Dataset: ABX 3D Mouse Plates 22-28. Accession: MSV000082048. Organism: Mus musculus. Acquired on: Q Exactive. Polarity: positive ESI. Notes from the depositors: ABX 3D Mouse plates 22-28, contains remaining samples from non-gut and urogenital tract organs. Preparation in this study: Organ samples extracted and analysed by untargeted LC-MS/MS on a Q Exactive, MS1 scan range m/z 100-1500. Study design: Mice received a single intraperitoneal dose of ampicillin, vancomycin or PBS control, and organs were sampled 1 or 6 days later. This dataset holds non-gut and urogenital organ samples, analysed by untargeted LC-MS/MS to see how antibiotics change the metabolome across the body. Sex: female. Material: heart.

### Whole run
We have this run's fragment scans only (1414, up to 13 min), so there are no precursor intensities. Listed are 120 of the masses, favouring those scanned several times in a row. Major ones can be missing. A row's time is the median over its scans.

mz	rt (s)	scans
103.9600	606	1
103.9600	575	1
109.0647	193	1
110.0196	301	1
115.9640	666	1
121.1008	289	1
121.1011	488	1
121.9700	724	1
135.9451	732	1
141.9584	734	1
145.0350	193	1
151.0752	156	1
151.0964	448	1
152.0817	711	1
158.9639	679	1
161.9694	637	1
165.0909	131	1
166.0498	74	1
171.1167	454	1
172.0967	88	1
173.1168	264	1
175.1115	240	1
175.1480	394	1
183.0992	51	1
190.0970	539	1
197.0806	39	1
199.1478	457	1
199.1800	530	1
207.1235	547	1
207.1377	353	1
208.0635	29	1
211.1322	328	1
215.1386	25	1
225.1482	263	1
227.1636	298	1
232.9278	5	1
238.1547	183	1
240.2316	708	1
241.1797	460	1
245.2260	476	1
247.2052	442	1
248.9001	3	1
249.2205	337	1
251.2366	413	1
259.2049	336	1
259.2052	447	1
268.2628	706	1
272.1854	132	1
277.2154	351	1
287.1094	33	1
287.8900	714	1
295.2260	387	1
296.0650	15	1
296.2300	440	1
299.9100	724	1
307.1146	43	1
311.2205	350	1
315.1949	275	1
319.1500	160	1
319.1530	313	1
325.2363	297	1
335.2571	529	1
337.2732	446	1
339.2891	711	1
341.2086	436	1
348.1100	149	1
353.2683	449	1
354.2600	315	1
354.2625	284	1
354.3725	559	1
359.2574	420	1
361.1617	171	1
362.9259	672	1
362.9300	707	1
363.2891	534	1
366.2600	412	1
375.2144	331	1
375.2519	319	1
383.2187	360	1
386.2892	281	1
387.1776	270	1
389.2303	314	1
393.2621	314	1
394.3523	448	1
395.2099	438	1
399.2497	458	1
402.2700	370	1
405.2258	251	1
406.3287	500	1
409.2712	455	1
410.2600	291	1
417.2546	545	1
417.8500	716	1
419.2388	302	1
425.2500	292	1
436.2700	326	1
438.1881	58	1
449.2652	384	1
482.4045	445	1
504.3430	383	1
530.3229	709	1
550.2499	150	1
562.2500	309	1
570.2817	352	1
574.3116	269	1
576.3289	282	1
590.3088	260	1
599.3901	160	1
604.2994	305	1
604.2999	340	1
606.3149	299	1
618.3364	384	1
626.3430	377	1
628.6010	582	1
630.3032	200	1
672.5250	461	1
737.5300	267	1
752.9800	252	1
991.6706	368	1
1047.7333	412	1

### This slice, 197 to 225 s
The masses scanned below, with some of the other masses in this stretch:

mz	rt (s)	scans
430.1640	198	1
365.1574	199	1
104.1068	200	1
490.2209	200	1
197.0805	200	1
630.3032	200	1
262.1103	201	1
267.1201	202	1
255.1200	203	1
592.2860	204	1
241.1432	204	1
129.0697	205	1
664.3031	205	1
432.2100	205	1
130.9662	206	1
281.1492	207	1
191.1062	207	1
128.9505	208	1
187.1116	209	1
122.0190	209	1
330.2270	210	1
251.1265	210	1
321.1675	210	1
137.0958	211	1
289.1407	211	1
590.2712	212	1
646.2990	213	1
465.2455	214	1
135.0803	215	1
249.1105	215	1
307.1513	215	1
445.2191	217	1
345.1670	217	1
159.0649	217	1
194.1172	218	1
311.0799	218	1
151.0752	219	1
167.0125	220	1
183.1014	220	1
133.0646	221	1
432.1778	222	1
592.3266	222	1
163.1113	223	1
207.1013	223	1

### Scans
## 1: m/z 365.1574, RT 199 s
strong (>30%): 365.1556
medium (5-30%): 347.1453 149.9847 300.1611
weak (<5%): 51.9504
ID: Tentative composition C17H26NaO7+. This scan alone may not settle the call.

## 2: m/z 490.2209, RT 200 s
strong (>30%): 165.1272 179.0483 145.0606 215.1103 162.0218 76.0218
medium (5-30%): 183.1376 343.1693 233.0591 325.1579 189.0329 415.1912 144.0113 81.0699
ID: Likely formula C21H35N3O8S ([M+H]+, ion C21H36N3O8S+).

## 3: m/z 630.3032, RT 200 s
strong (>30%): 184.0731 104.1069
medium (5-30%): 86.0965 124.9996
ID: By mass alone: 104.1069 C5H14NO+, 86.0965 C5H12N+. Formula: undetermined. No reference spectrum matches.

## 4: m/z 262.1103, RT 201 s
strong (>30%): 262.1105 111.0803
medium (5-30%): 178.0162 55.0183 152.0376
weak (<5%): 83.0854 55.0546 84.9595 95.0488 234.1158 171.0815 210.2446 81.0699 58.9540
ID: Tentative composition C11H20NO4S+. This ion alone may not settle the call.

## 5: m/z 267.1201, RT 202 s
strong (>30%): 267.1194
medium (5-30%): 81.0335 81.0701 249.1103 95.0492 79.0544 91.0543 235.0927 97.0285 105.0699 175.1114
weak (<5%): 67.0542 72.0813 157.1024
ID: Losses from the precursor: H2O to 249.1103. Tentative composition C12H20NaO5+. This spectrum alone may not be enough to confirm it.

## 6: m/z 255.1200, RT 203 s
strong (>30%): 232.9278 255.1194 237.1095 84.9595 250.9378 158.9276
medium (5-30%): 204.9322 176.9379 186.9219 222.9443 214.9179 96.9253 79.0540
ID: Likely inorganic or metal-containing ion.

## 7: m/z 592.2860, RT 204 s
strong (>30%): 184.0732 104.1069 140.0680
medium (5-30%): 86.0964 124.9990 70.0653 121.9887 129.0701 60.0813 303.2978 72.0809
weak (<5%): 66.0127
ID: By mass alone: 129.0701 C10H9+, 104.1069 C5H14NO+, 86.0964 C5H12N+, 70.0653 C4H8N+, 60.0813 C3H10N+. Formula: undetermined. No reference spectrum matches.

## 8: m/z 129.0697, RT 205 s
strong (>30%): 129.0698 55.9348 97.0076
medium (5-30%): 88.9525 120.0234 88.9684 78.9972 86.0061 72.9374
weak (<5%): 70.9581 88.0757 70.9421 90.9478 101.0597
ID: Tentative composition C10H9+. Possibly formed in the source.

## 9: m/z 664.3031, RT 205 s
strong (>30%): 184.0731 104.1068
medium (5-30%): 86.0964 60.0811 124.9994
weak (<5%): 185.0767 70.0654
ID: By mass alone: 104.1068 C5H14NO+, 86.0964 C5H12N+, 60.0811 C3H10N+. Formula: undetermined. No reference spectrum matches.

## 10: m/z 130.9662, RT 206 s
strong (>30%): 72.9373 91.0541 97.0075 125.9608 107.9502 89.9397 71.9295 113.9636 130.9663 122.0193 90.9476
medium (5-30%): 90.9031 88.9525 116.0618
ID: Reads as iron adduct ion (FeC2H5NO2+).

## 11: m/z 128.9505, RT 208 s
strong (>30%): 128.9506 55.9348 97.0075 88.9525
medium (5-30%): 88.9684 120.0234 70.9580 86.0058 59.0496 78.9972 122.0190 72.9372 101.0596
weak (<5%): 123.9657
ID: Likely inorganic or metal-containing ion.

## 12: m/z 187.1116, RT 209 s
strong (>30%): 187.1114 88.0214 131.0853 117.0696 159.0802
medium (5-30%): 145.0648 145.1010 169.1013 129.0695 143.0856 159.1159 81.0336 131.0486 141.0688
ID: Losses from the precursor: H2O to 169.1013, C2H4 to 159.0802, C2H2O to 145.1010, C3H6 to 145.0648. The ion is C13H15O+.

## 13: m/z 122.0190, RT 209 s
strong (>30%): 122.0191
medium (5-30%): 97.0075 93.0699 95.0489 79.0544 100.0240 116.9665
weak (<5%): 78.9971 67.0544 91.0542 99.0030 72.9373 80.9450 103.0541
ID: Formula: undetermined. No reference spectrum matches.

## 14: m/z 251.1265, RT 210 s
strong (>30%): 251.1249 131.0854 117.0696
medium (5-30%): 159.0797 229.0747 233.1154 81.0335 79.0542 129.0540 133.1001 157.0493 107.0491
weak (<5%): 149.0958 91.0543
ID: Losses from the precursor: H2O to 233.1154. By mass alone: 157.0493 C7H9O4+, 131.0854 C10H11+, 117.0696 C9H9+, 81.0335 C5H5O+, 79.0542 C6H7+. Formula: undetermined. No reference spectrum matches.

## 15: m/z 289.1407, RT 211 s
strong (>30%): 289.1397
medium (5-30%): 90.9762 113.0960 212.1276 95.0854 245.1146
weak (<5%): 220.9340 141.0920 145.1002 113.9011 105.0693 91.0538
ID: Tentative composition C15H22NaO4+. This scan alone may not settle the call.

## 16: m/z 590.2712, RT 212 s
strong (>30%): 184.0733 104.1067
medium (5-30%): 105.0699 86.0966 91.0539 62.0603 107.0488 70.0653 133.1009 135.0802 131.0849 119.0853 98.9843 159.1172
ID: By mass alone: 105.0699 C8H9+, 104.1067 C5H14NO+, 91.0539 C7H7+, 86.0966 C5H12N+, 62.0603 C2H8NO+. Ranked ion formulas (unconfirmed): C32H41NNaO8+ 0.16. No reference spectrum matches.

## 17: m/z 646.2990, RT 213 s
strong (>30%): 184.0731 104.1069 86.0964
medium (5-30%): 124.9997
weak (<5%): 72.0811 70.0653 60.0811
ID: By mass alone: 104.1069 C5H14NO+, 86.0964 C5H12N+. Ranked ion formulas (unconfirmed): C30H49NO12P+ 0.09. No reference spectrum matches.

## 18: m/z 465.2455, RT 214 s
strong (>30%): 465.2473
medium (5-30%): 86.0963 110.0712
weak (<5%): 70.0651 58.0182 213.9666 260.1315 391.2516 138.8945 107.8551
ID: By mass alone: 110.0712 C5H8N3+, 86.0963 C5H12N+, 70.0651 C4H8N+. Formula: undetermined. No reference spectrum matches.

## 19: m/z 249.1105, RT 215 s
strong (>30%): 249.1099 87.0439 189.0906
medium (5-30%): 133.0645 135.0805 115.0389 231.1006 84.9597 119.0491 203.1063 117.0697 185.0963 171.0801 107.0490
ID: Losses from the precursor: H2O to 231.1006, CH2O2 to 203.1063, C2H4O2 to 189.0906, C5H8O4 to 117.0697. By mass alone: 135.0805 C9H11O+, 117.0697 C9H9+, 115.0389 C5H7O3+, 107.0490 C7H7O+, 87.0439 C4H7O2+. Ranked ion formulas (unconfirmed): C9H18ClN4O2+ 0.12. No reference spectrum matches.

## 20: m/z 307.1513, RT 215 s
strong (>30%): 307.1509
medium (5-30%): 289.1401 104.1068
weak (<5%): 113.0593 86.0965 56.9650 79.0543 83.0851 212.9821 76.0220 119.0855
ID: Losses from the precursor: H2O to 289.1401. By mass alone: 113.0593 C6H9O2+, 104.1068 C5H14NO+, 86.0965 C5H12N+, 83.0851 C6H11+, 79.0543 C6H7+. Ranked ion formulas (unconfirmed): C13H27N2O2S2+ 0.27. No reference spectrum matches.

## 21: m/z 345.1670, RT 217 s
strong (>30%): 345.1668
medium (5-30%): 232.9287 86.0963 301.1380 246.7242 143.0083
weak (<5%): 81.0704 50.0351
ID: By mass alone: 86.0963 C5H12N+, 81.0704 C6H9+. Formula: undetermined. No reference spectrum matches.

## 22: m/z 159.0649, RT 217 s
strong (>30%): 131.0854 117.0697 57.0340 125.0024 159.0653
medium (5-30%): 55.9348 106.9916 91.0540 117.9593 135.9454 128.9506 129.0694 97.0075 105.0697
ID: The ion is C7H11O4+. This scan alone may not settle the call.

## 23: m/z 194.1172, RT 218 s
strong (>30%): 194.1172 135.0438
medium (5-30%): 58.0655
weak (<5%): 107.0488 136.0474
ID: Losses from the precursor: C3H9N to 135.0438. Tentatively (4-carboxyphenyl)methyl-trimethylazanium, C[N+](C)(C)Cc1ccc(C(=O)O)cc1 (C11H16NO2, [M]+).
Chance of each structure for C11H16NO2 [M]+:
(4-carboxyphenyl)methyl-trimethylazanium, C[N+](C)(C)Cc1ccc(C(=O)O)cc1 0.57
(3-carboxyphenyl)methyl-trimethylazanium, C[N+](C)(C)Cc1cccc(C(=O)O)c1 0.06
none of these 0.37

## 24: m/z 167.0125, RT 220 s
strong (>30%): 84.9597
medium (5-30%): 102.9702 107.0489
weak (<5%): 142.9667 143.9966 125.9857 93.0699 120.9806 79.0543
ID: Reads as calcium adduct ion (CaC5H7N2O2+).

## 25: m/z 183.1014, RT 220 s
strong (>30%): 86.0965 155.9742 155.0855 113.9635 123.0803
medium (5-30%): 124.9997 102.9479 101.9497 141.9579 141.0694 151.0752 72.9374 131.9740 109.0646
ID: Losses from the precursor: CH4O to 151.0752, C2H4O2 to 123.0803. By mass alone: 123.0803 C8H11O+, 109.0646 C7H9O+. Formula: undetermined. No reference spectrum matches.

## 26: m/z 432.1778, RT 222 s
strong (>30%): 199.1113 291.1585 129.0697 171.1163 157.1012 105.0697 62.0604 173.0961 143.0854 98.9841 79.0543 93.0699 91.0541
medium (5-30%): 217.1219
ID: Losses from the precursor: C2H8NO4P to 291.1585. By mass alone: 171.1163 C13H15+, 157.1012 C12H13+, 129.0697 C10H9+, 105.0697 C8H9+, 62.0604 C2H8NO+. Ranked ion formulas (unconfirmed): C19H31NO8P+ 0.83; C24H27NNaO5+ 0.09. The first would be C19H30NO8P as [M+H]+. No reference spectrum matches.

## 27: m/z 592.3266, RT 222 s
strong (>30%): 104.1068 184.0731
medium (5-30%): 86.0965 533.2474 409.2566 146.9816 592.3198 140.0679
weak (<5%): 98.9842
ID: By mass alone: 104.1068 C5H14NO+, 86.0965 C5H12N+. Ranked ion formulas (unconfirmed): C30H51NNaO7S+ 0.12. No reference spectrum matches.

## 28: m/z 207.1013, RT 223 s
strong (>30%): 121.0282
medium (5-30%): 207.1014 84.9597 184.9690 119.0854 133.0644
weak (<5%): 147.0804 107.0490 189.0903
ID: Tentative composition C12H15O3+. This scan alone may not settle the call.

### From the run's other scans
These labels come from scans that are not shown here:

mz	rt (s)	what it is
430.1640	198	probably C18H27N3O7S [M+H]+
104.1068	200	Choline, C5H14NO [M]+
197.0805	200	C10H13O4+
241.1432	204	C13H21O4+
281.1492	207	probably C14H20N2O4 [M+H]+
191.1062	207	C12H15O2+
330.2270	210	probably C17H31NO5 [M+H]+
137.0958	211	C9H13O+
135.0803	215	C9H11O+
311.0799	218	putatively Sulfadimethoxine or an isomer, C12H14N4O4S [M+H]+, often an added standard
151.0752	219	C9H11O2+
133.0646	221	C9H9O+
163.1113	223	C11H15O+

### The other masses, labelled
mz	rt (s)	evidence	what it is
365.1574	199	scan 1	tentatively C17H26NaO7+
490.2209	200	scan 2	probably C21H35N3O8S [M+H]+
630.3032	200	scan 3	unlabelled
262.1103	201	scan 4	tentatively C11H20NO4S+
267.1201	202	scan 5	tentatively C12H20NaO5+
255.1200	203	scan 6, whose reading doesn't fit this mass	unlabelled
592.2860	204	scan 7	unlabelled
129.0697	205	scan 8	tentatively C10H9+
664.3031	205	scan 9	unlabelled
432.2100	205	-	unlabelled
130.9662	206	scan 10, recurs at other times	probably an iron adduct ion (perhaps background, or a peak's tail)
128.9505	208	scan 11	probably an inorganic or metal-containing ion
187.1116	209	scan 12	C13H15O+
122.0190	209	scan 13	unlabelled
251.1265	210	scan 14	unlabelled
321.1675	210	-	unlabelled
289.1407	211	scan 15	tentatively C15H22NaO4+
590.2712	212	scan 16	unlabelled
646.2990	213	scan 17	unlabelled
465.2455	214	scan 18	unlabelled
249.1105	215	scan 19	unlabelled
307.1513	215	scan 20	unlabelled
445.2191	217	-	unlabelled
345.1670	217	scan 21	unlabelled
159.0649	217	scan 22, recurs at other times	probably C7H11O4+ (perhaps background, or a peak's tail)
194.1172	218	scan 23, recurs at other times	tentatively (4-carboxyphenyl)methyl-trimethylazanium, C11H16NO2 [M]+, usually a lab contaminant (perhaps background, or a peak's tail)
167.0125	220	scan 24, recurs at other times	probably a calcium adduct ion (perhaps background, or a peak's tail)
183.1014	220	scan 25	unlabelled
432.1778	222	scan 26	unlabelled
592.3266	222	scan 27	unlabelled
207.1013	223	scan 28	tentatively C12H15O3+